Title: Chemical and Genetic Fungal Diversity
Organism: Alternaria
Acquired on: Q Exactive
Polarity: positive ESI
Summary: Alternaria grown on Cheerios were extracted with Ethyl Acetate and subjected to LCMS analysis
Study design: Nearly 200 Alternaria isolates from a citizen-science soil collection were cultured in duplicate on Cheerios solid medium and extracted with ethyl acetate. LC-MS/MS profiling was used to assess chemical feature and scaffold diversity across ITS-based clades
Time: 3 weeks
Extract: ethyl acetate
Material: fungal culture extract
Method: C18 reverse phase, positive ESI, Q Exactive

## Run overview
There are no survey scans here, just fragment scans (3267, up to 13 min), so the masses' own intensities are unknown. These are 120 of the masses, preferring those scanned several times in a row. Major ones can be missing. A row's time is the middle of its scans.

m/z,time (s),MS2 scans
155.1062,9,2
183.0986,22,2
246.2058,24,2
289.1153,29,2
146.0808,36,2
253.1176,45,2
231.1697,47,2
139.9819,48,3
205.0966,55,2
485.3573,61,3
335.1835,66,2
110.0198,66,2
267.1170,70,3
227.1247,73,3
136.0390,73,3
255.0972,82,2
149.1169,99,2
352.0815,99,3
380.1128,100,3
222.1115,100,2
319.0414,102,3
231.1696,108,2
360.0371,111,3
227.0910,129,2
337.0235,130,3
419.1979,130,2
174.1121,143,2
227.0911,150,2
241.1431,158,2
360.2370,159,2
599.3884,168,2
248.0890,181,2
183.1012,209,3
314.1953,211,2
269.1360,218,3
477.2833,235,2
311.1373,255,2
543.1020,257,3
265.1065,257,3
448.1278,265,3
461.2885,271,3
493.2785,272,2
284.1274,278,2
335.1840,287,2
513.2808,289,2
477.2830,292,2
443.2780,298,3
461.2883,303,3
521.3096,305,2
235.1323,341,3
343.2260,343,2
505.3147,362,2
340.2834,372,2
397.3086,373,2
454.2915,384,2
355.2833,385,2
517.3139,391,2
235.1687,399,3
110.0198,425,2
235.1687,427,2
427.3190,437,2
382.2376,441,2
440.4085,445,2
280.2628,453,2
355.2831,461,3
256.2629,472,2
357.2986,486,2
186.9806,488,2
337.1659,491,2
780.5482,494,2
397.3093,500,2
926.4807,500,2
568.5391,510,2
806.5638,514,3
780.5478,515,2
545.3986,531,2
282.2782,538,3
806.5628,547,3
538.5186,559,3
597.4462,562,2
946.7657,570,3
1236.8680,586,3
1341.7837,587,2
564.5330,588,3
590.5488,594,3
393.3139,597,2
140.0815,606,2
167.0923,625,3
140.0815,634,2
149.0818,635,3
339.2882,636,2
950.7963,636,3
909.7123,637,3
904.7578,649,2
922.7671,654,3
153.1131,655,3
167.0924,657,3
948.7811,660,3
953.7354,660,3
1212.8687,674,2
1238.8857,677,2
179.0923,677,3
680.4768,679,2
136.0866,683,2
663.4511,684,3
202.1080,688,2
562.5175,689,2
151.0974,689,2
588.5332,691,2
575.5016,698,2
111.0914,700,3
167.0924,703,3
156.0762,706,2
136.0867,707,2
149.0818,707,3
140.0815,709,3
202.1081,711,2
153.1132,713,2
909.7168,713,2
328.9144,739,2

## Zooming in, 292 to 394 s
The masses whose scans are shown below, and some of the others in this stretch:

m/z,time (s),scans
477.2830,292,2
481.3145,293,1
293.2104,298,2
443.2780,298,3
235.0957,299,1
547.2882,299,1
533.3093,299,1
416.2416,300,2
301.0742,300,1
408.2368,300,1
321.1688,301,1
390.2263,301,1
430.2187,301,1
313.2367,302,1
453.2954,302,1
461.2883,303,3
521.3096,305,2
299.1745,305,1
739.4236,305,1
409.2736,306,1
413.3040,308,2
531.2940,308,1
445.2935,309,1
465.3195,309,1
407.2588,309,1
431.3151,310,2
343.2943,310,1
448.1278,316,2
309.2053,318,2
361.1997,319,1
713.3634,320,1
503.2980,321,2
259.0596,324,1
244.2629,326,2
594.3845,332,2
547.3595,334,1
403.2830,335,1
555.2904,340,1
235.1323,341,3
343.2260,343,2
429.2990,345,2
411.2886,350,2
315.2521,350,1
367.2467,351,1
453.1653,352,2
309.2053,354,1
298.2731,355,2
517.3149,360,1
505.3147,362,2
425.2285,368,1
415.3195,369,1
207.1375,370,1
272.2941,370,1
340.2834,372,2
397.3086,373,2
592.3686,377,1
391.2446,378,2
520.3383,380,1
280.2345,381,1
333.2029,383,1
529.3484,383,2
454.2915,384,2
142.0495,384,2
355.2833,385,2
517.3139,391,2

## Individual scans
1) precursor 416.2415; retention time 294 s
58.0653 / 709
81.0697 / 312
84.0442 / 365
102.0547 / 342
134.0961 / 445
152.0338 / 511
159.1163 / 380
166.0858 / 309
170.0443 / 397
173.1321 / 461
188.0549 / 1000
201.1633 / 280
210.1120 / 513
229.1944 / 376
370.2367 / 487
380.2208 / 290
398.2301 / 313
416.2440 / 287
Likely formula C24H33NO5 ([M+H]+, ion C24H34NO5+).
Peak assignments:
58.0653 C3H8N+
81.0697 C6H9+
84.0442 C4H6NO+
102.0547 C4H8NO2+
134.0961 C9H12N+
152.0338 C7H6NO3+
159.1163 C12H15+
166.0858 C9H12NO2+
170.0443 C7H8NO4+
173.1321 C13H17+
188.0549 C7H10NO5+
201.1633 C15H21+
210.1120 C11H16NO3+
229.1944 C17H25+
370.2367 C23H32NO3+ (CH2O2 lost)
380.2208 C24H30NO3+ (2 H2O lost)
416.2440 C24H34NO5+ (precursor)

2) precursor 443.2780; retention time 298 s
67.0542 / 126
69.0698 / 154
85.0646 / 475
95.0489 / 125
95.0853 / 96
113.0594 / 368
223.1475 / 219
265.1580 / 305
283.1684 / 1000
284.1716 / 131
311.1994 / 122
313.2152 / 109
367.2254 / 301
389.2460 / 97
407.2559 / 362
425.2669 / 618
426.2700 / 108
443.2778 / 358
The ion is C27H39O5+.
Peak assignments:
67.0542 C5H7+
69.0698 C5H9+
85.0646 C5H9O+
95.0489 C6H7O+
95.0853 C7H11+
113.0594 C6H9O2+
223.1475 C17H19+
265.1580 C19H21O+
283.1684 C19H23O2+
311.1994 C21H27O2+
313.2152 C21H29O2+
367.2254 C24H31O3+ (C3H8O2 lost)
389.2460 C27H33O2+ (3 H2O lost)
407.2559 C27H35O3+ (2 H2O lost)
425.2669 C27H37O4+ (H2O lost)
443.2778 C27H39O5+ (precursor)

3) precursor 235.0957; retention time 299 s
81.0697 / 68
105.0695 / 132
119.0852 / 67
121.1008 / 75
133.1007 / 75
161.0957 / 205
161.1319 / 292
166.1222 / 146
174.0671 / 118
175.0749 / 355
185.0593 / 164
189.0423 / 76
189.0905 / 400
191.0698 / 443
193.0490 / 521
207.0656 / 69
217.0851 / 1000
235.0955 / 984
Likely formula C13H14O4 ([M+H]+, ion C13H15O4+).
Peak assignments:
81.0697 C6H9+
105.0695 C8H9+
119.0852 C9H11+
133.1007 C10H13+
161.0957 C11H13O+ (C2H2O3 lost)
174.0671 C11H10O2+•
175.0749 C11H11O2+ (C2H4O2 lost)
185.0593 C12H9O2+
189.0905 C12H13O2+ (CH2O2 lost)
191.0698 C11H11O3+ (C2H4O lost)
193.0490 C10H9O4+ (C3H6 lost)
207.0656 C11H11O4+ (C2H4 lost)
217.0851 C13H13O3+ (H2O lost)
235.0955 C13H15O4+ (precursor)

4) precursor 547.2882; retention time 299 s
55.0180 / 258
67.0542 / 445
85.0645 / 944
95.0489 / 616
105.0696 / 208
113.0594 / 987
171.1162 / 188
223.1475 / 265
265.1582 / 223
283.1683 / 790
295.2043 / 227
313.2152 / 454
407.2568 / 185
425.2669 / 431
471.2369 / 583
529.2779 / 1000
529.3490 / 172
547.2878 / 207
The ion is C30H43O9+.
Peak assignments:
55.0180 C3H3O+
67.0542 C5H7+
85.0645 C5H9O+
95.0489 C6H7O+
105.0696 C8H9+
113.0594 C6H9O2+
171.1162 C13H15+
223.1475 C17H19+
265.1582 C19H21O+
283.1683 C19H23O2+
295.2043 C21H27O+
313.2152 C21H29O2+
407.2568 C27H35O3+
425.2669 C27H37O4+
471.2369 C27H35O7+ (C3H8O2 lost)
529.2779 C30H41O8+ (H2O lost)
547.2878 C30H43O9+ (precursor)

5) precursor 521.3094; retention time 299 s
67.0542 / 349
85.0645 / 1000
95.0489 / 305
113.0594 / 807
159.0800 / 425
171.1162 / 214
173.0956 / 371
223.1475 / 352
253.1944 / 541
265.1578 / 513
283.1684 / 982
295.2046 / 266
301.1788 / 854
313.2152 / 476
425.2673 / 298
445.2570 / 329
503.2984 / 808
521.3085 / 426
The ion is C29H45O8+.
Peak assignments:
67.0542 C5H7+
85.0645 C5H9O+
95.0489 C6H7O+
113.0594 C6H9O2+
159.0800 C11H11O+
171.1162 C13H15+
173.0956 C12H13O+
223.1475 C17H19+
253.1944 C19H25+
265.1578 C19H21O+
283.1684 C19H23O2+
295.2046 C21H27O+
301.1788 C19H25O3+
313.2152 C21H29O2+
425.2673 C27H37O4+
445.2570 C26H37O6+ (C3H8O2 lost)
503.2984 C29H43O7+ (H2O lost)
521.3085 C29H45O8+ (precursor)

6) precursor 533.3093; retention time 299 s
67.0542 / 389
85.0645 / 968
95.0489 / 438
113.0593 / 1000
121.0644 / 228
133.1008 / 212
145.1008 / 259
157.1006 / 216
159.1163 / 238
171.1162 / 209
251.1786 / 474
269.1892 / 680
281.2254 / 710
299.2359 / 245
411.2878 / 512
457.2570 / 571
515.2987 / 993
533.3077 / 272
The ion is C30H45O8+.
Peak assignments:
67.0542 C5H7+
85.0645 C5H9O+
95.0489 C6H7O+
113.0593 C6H9O2+
121.0644 C8H9O+
133.1008 C10H13+
145.1008 C11H13+
157.1006 C12H13+
159.1163 C12H15+
171.1162 C13H15+
251.1786 C19H23+
269.1892 C19H25O+
281.2254 C21H29+
299.2359 C21H31O+
411.2878 C27H39O3+
457.2570 C27H37O6+ (C3H8O2 lost)
515.2987 C30H43O7+ (H2O lost)
533.3077 C30H45O8+ (precursor)

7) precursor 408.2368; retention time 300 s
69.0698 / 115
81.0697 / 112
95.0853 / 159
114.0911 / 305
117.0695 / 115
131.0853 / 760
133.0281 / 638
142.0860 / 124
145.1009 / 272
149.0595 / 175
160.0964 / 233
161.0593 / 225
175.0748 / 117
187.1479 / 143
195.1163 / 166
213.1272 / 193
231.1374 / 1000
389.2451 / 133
Likely formula C22H33NO6 ([M+H]+, ion C22H34NO6+). Class: Naphthofurans.
Chance of each structure for C22H33NO6 [M+H]+:
0.46 Berkedrimane B, CC(=O)NC(C(=O)OC1CCC(C)(C)C2CC=C3C(=O)OCC3(O)C12C)C(C)C
0.08 Minioluteumide D, CC(=O)NC(C(=O)OC1CCC(C)(C)C2CC(O)C3=C(COC3=O)C12C)C(C)C
0.46 other
Peak assignments:
69.0698 C5H9+
81.0697 C6H9+
95.0853 C7H11+
114.0911 C6H12NO+
117.0695 C9H9+
131.0853 C10H11+
133.0281 C8H5O2+
142.0860 C7H12NO2+
145.1009 C11H13+
149.0595 C9H9O2+
160.0964 C7H14NO3+
161.0593 C10H9O2+
175.0748 C11H11O2+
187.1479 C14H19+
195.1163 C15H15+
213.1272 C15H17O+
231.1374 C15H19O2+

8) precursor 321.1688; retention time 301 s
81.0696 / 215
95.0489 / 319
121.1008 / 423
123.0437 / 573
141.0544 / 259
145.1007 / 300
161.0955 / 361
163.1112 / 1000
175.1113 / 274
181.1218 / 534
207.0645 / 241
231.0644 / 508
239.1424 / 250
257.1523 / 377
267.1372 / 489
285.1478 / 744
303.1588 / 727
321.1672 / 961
Likely formula C18H24O5 ([M+H]+, ion C18H25O5+).
Chance of each structure for C18H24O5 [M+H]+:
0.04 CC12CCC3C(CCC4(O)C(O)C(=O)C=CC34O)C1CCC2=O
0.03 Tricycloalternarene L, CC(CCC(=O)O)C1=CCC2(C)OC3=C(CC12)C(=O)CCC3O
0.03 Tricycloalternarene a, CC(CCC(=O)O)C1=CCC2(C)OC3=C(CC12)C(=O)C(O)CC3
0.90 other
Peak assignments:
81.0696 C6H9+
95.0489 C6H7O+
123.0437 C7H7O2+
141.0544 C7H9O3+
145.1007 C11H13+
161.0955 C11H13O+
163.1112 C11H15O+
175.1113 C12H15O+
181.1218 C11H17O2+
207.0645 C11H11O4+
239.1424 C17H19O+
257.1523 C17H21O2+ (CH2O2 + H2O lost)
267.1372 C18H19O2+ (3 H2O lost)
285.1478 C18H21O3+ (2 H2O lost)
303.1588 C18H23O4+ (H2O lost)
321.1672 C18H25O5+ (precursor)

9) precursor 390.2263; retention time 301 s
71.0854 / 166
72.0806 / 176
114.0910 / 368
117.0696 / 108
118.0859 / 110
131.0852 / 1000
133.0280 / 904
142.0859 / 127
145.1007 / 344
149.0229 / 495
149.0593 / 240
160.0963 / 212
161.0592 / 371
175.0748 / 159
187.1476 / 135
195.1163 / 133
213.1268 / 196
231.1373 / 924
Appears at about the same time as scan 7, and together they fit one molecule, C22H33NO6, as [M+H]+ there and [M+H-H2O]+ here. That would make the ion C22H32NO5+.
Peak assignments:
71.0854 C5H11+
72.0806 C4H10N+
114.0910 C6H12NO+
117.0696 C9H9+
118.0859 C5H12NO2+
131.0852 C10H11+
133.0280 C8H5O2+
142.0859 C7H12NO2+
145.1007 C11H13+
149.0229 C8H5O3+
149.0593 C9H9O2+
160.0963 C7H14NO3+
161.0592 C10H9O2+
175.0748 C11H11O2+
187.1476 C14H19+
195.1163 C15H15+
213.1268 C15H17O+
231.1373 C15H19O2+

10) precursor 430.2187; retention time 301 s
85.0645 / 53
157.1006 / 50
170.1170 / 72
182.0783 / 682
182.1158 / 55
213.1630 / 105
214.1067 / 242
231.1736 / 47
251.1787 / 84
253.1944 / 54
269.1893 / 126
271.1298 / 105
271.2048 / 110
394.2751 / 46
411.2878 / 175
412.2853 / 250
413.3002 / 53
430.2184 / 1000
Elutes with scan 7, and together they fit one molecule, C22H33NO6, as [M+H]+ there and [M+Na]+ here. [M+Na]+ of C22H33NO6; a weak lead is Berkedrimane B, CC(=O)NC(C(=O)OC1CCC(C)(C)C2CC=C3C(=O)OCC3(O)C12C)C(C)C or something close to it.
Chance of each structure for C22H33NO6 [M+Na]+:
0.20 Berkedrimane B, CC(=O)NC(C(=O)OC1CCC(C)(C)C2CC=C3C(=O)OCC3(O)C12C)C(C)C
0.04 Minioluteumide E, CC(=O)NC(C(=O)OC1CC2C(C)(C)CCC(O)C2(C)C2=C1C(=O)OC2)C(C)C
0.03 Minioluteumide D, CC(=O)NC(C(=O)OC1CCC(C)(C)C2CC(O)C3=C(COC3=O)C12C)C(C)C
0.73 other
Peak assignments:
85.0645 C5H9O+
157.1006 C12H13+
170.1170 C9H16NO2+
182.0783 C7H13NNaO3+
213.1630 C16H21+
214.1067 C10H16NO4+
231.1736 C16H23O+
251.1787 C19H23+
253.1944 C19H25+
269.1893 C19H25O+
271.1298 C15H20NaO3+
271.2048 C19H27O+
430.2184 C22H33NNaO6+ (precursor)

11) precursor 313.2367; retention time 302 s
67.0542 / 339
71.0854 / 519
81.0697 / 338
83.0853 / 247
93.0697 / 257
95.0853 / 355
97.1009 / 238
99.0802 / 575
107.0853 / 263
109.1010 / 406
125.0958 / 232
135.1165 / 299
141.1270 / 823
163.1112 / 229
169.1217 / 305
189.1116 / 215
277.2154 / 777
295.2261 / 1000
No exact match. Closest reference: FA 18:2;O ([M+H]+ 297.2424), shifted by +15.9949 (+O). So [M+H]+ of C18H32O4. The scaffold is a hypothesis.
Peak assignments:
67.0542 C5H7+
71.0854 C5H11+
81.0697 C6H9+
83.0853 C6H11+
93.0697 C7H9+
95.0853 C7H11+
97.1009 C7H13+
99.0802 C6H11O+
107.0853 C8H11+
109.1010 C8H13+
125.0958 C8H13O+
135.1165 C10H15+
163.1112 C11H15O+
169.1217 C10H17O2+
277.2154 C18H29O2+ (2 H2O lost)
295.2261 C18H31O3+ (H2O lost)

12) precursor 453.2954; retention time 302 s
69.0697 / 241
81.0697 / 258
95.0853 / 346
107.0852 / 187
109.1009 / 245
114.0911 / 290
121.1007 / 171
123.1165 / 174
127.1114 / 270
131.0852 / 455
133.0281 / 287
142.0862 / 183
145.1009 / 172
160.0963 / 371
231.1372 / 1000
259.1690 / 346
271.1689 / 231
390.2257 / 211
Likely formula C24H37NO6 ([M+NH4]+, ion C24H41N2O6+).
Peak assignments:
69.0697 C5H9+
81.0697 C6H9+
95.0853 C7H11+
107.0852 C8H11+
109.1009 C8H13+
114.0911 C6H12NO+
123.1165 C9H15+
127.1114 C8H15O+
131.0852 C10H11+
133.0281 C8H5O2+
142.0862 C7H12NO2+
145.1009 C11H13+
160.0963 C7H14NO3+
231.1372 C15H19O2+
259.1690 C17H23O2+
390.2257 C22H32NO5+

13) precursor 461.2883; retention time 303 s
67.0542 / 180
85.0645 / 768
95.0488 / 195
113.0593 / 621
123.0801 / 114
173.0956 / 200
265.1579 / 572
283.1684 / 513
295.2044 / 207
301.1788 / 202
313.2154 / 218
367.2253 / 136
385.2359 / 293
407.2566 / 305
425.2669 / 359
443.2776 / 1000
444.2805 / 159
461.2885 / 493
The ion is C27H41O6+.
Peak assignments:
67.0542 C5H7+
85.0645 C5H9O+
95.0488 C6H7O+
113.0593 C6H9O2+
123.0801 C8H11O+
173.0956 C12H13O+
283.1684 C19H23O2+
295.2044 C21H27O+
301.1788 C19H25O3+
313.2154 C21H29O2+
367.2253 C24H31O3+
385.2359 C24H33O4+ (C3H8O2 lost)
407.2566 C27H35O3+ (3 H2O lost)
425.2669 C27H37O4+ (2 H2O lost)
443.2776 C27H39O5+ (H2O lost)
461.2885 C27H41O6+ (precursor)

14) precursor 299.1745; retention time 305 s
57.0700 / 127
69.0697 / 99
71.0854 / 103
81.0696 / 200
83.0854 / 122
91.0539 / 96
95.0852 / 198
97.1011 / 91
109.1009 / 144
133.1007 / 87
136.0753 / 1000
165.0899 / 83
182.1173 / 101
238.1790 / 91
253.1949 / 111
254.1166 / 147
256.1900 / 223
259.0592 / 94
Precursor loses C2H7N to 254.1166. Formula candidates: C18H23N2O2+ 0.53. Top candidate: [M+H]+ of C18H22N2O2. If C18H23N2O2+: peaks explained: 254.1166 C16H16NO2+, 182.1173 C10H16NO2+, 165.0899 C10H13O2+, 136.0753 C8H10NO+, 133.1007 C10H13+, 109.1009 C8H13+, 97.1011 C7H13+, 95.0852 C7H11+, 91.0539 C7H7+, 83.0854 C6H11+, 81.0696 C6H9+, 71.0854 C5H11+, 69.0697 C5H9+, 57.0700 C4H9+. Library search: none.

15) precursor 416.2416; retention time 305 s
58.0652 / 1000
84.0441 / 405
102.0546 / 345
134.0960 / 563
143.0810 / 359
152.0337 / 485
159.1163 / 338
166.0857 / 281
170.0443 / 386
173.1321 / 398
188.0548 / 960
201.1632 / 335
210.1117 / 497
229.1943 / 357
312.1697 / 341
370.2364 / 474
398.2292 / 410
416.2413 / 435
Likely formula C24H33NO5 ([M+H]+, ion C24H34NO5+).
Peak assignments:
58.0652 C3H8N+
84.0441 C4H6NO+
102.0546 C4H8NO2+
134.0960 C9H12N+
152.0337 C7H6NO3+
159.1163 C12H15+
166.0857 C9H12NO2+
170.0443 C7H8NO4+
173.1321 C13H17+
188.0548 C7H10NO5+
201.1632 C15H21+
210.1117 C11H16NO3+
229.1943 C17H25+
370.2364 C23H32NO3+ (CH2O2 lost)
416.2413 C24H34NO5+ (precursor)

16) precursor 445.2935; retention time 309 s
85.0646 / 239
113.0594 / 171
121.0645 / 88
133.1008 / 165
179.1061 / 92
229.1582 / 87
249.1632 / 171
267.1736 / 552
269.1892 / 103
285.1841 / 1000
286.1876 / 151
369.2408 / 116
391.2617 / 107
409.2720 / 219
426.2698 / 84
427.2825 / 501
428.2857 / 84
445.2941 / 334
The ion is C27H41O5+. Class: Steroids and steroid derivatives.
Peak assignments:
85.0646 C5H9O+
113.0594 C6H9O2+
121.0645 C8H9O+
133.1008 C10H13+
179.1061 C11H15O2+
229.1582 C16H21O+
267.1736 C19H23O+
269.1892 C19H25O+
285.1841 C19H25O2+
369.2408 C24H33O3+ (C3H8O2 lost)
391.2617 C27H35O2+ (3 H2O lost)
409.2720 C27H37O3+ (2 H2O lost)
427.2825 C27H39O4+ (H2O lost)
445.2941 C27H41O5+ (precursor)

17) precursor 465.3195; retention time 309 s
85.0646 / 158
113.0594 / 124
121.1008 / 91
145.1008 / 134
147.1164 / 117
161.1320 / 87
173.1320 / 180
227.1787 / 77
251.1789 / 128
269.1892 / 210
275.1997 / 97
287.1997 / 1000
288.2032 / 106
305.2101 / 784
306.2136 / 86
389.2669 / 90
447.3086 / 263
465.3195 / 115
The ion is C27H45O6+. Class: Steroids and steroid derivatives.
Peak assignments:
85.0646 C5H9O+
113.0594 C6H9O2+
145.1008 C11H13+
147.1164 C11H15+
161.1320 C12H17+
173.1320 C13H17+
227.1787 C17H23+
251.1789 C19H23+
275.1997 C18H27O2+
287.1997 C19H27O2+
305.2101 C19H29O3+
389.2669 C24H37O4+ (C3H8O2 lost)
447.3086 C27H43O5+ (H2O lost)
465.3195 C27H45O6+ (precursor)

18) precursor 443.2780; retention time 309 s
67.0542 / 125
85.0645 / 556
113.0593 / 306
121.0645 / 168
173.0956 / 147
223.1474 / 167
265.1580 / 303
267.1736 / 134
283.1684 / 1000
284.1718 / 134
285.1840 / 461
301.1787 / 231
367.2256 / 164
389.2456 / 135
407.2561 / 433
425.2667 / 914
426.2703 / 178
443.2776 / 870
The ion is C27H39O5+. Class: Steroids and steroid derivatives.
Peak assignments:
67.0542 C5H7+
85.0645 C5H9O+
113.0593 C6H9O2+
121.0645 C8H9O+
173.0956 C12H13O+
223.1474 C17H19+
265.1580 C19H21O+
267.1736 C19H23O+
283.1684 C19H23O2+
285.1840 C19H25O2+
301.1787 C19H25O3+
367.2256 C24H31O3+ (C3H8O2 lost)
389.2456 C27H33O2+ (3 H2O lost)
407.2561 C27H35O3+ (2 H2O lost)
425.2667 C27H37O4+ (H2O lost)
443.2776 C27H39O5+ (precursor)

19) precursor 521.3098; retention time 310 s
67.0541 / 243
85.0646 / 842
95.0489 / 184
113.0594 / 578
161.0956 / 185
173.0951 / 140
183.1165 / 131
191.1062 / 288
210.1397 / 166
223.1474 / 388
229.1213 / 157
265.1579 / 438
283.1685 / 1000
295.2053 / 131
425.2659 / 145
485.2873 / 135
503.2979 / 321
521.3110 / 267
The ion is C29H45O8+.
Peak assignments:
67.0541 C5H7+
85.0646 C5H9O+
95.0489 C6H7O+
113.0594 C6H9O2+
161.0956 C11H13O+
173.0951 C12H13O+
183.1165 C14H15+
191.1062 C12H15O2+
210.1397 C16H18+•
223.1474 C17H19+
229.1213 C15H17O2+
265.1579 C19H21O+
283.1685 C19H23O2+
295.2053 C21H27O+
485.2873 C29H41O6+ (2 H2O lost)
503.2979 C29H43O7+ (H2O lost)
521.3110 C29H45O8+ (precursor)

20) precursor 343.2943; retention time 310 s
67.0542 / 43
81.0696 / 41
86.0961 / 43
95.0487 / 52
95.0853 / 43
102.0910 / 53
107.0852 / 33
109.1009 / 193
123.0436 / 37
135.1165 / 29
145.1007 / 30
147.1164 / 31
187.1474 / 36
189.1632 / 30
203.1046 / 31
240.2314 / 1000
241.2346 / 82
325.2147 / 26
[M]+ of C19H39N2O3. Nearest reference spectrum Lauramidopropyl betaine, CCCCCCCCCCCC(=O)NCCC[N+](C)(C)CC(=O)O; the fit is partial, so an isomer is as likely. Chain, branch and double-bond positions are not determined.
Peak assignments:
67.0542 C5H7+
95.0853 C7H11+
109.1009 C8H13+
240.2314 C15H30NO+

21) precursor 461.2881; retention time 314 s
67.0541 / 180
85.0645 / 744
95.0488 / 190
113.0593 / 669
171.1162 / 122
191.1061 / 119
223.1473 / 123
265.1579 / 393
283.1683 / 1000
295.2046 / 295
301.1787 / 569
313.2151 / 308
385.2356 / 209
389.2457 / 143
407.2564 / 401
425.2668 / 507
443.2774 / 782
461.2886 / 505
The ion is C27H41O6+.
Peak assignments:
67.0541 C5H7+
85.0645 C5H9O+
95.0488 C6H7O+
113.0593 C6H9O2+
171.1162 C13H15+
191.1061 C12H15O2+
223.1473 C17H19+
283.1683 C19H23O2+
295.2046 C21H27O+
301.1787 C19H25O3+
313.2151 C21H29O2+
385.2356 C24H33O4+ (C3H8O2 lost)
389.2457 C27H33O2+
407.2564 C27H35O3+ (3 H2O lost)
425.2668 C27H37O4+ (2 H2O lost)
443.2774 C27H39O5+ (H2O lost)
461.2886 C27H41O6+ (precursor)

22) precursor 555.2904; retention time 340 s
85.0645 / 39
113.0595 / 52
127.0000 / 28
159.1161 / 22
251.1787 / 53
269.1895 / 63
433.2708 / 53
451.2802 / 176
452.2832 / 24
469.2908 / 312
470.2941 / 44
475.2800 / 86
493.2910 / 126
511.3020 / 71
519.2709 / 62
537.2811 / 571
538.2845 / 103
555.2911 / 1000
Likely formula C30H44O8 ([M+Na]+, ion C30H44NaO8+).
Peak assignments:
85.0645 C5H9O+
113.0595 C6H9O2+
127.0000 C3H4NaO4+
251.1787 C19H23+
269.1895 C19H25O+
433.2708 C27H38NaO3+
451.2802 C27H40NaO4+
469.2908 C27H42NaO5+ (C3H2O3 lost)
475.2800 C29H40NaO4+ (CH4O4 lost)
493.2910 C29H42NaO5+ (CH2O3 lost)
511.3020 C29H44NaO6+ (CO2 lost)
537.2811 C30H42NaO7+ (H2O lost)
555.2911 C30H44NaO8+ (precursor)

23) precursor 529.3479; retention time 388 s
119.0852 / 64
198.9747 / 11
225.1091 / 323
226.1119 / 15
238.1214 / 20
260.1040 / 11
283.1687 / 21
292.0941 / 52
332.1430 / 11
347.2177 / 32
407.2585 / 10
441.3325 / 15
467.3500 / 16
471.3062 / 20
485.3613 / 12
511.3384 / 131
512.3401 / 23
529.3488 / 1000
Likely formula C30H50O6 ([M+Na]+, ion C30H50NaO6+).
Peak assignments:
119.0852 C9H11+
225.1091 C10H18NaO4+
283.1687 C19H23O2+
347.2177 C19H32NaO4+
441.3325 C27H46NaO3+ (C3H4O3 lost)
467.3500 C29H48NaO3+ (CH2O3 lost)
471.3062 C27H44NaO5+ (C3H6O lost)
511.3384 C30H48NaO5+ (H2O lost)
529.3488 C30H50NaO6+ (precursor)

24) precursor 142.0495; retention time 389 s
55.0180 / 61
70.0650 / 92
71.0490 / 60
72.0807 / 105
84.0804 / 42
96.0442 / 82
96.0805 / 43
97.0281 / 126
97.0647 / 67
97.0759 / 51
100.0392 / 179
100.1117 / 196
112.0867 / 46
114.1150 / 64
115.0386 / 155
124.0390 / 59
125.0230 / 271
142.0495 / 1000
The ion is C6H8NO3+. This scan alone may not settle the call.
Peak assignments:
55.0180 C3H3O+ (C3H5NO2 lost)
70.0650 C4H8N+ (C2O3 lost)
71.0490 C4H7O+ (C2HNO2 lost)
96.0442 C5H6NO+ (CH2O2 lost)
97.0281 C5H5O2+ (CH3NO lost)
100.0392 C4H6NO2+ (C2H2O lost)
115.0386 C5H7O3+ (HCN lost)
124.0390 C6H6NO2+ (H2O lost)
125.0230 C6H5O3+ (NH3 lost)
142.0495 C6H8NO3+ (precursor)

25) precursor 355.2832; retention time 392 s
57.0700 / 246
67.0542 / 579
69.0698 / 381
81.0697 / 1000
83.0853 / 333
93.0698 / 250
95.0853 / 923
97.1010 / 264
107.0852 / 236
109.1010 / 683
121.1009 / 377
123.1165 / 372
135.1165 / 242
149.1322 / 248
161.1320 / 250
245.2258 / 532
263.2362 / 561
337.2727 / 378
Likely formula C21H38O4 ([M+H]+, ion C21H39O4+).
Peak assignments:
57.0700 C4H9+
67.0542 C5H7+
69.0698 C5H9+
81.0697 C6H9+
83.0853 C6H11+
93.0698 C7H9+
95.0853 C7H11+
97.1010 C7H13+
107.0852 C8H11+
109.1010 C8H13+
123.1165 C9H15+
135.1165 C10H15+
149.1322 C11H17+
161.1320 C12H17+
245.2258 C18H29+
263.2362 C18H31O+ (C3H8O3 lost)
337.2727 C21H37O3+ (H2O lost)

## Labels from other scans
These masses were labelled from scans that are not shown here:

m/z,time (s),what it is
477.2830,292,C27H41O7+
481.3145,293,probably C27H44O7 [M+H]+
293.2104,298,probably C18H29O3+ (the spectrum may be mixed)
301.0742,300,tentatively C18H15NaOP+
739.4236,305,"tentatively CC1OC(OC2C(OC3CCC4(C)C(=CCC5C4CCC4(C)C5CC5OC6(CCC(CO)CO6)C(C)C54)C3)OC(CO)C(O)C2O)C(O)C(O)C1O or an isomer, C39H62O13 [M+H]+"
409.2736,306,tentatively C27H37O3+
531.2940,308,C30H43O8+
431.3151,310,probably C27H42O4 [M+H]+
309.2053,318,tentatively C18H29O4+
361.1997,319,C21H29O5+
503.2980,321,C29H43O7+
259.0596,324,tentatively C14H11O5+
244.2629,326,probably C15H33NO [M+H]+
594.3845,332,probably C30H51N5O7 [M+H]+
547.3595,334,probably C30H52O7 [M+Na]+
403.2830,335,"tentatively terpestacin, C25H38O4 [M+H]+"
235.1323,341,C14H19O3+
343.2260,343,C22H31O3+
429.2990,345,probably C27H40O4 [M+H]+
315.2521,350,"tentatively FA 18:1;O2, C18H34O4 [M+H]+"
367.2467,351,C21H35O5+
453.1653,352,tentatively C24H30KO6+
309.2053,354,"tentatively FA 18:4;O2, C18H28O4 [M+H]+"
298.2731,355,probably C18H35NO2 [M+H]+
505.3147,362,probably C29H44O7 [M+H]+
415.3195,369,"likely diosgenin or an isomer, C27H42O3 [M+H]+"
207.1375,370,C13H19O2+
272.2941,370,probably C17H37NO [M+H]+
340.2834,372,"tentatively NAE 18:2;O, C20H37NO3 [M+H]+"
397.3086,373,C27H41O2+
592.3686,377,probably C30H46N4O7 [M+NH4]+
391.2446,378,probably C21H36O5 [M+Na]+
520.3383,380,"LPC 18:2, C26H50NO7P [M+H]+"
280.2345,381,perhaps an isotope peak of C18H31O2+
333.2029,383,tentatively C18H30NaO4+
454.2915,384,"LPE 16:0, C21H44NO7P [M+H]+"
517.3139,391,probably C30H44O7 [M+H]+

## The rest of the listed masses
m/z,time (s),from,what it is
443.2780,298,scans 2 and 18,C27H39O5+
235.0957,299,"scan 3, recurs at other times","probably C13H14O4 [M+H]+ (perhaps background, or a peak's tail)"
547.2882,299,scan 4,C30H43O9+
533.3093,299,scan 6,C30H45O8+
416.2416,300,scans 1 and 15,probably C24H33NO5 [M+H]+
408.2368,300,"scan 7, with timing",probably [M+H]+ of the molecule that gives 430.2187 (tentatively Berkedrimane B or an isomer)
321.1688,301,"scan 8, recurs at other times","probably C18H24O5 [M+H]+ (perhaps background, or a peak's tail)"
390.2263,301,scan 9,C22H32NO5+
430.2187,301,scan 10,"tentatively Berkedrimane B or an isomer, C22H33NO6 [M+Na]+"
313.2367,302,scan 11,probably C18H32O4 [M+H]+
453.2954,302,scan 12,probably C24H37NO6 [M+NH4]+
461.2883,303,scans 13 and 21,C27H41O6+
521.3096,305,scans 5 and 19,C29H45O8+
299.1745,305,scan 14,unknown
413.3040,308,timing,probably [M+H-H2O]+ of the molecule that gives 431.3151 (C27H42O4)
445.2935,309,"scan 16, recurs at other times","C27H41O5+ (perhaps background, or a peak's tail)"
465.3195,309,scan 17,C27H45O6+
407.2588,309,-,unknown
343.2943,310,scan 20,"tentatively Lauramidopropyl betaine or an isomer, C19H39N2O3 [M]+, usually a lab contaminant"
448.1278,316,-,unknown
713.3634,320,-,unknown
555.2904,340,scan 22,probably C30H44O8 [M+Na]+
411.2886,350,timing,probably [M+H-H2O]+ of the molecule that gives 429.2990 (C27H40O4)
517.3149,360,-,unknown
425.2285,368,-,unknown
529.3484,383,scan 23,probably C30H50O6 [M+Na]+
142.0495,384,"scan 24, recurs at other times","probably C6H8NO3+ (perhaps background, or a peak's tail)"
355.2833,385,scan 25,probably C21H38O4 [M+H]+

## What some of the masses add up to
- At 301 s, 2 masses probably come from one molecule, tentatively Berkedrimane B or an isomer (C22H33NO6): 430.2187 [M+Na]+ and 408.2368 [M+H]+.
- At 310 s, 2 masses probably come from one molecule, C27H42O4: 431.3151 [M+H]+ and 413.3040 [M+H-H2O]+.
- At 345 s, 2 masses probably come from one molecule, C27H40O4: 429.2990 [M+H]+ and 411.2886 [M+H-H2O]+.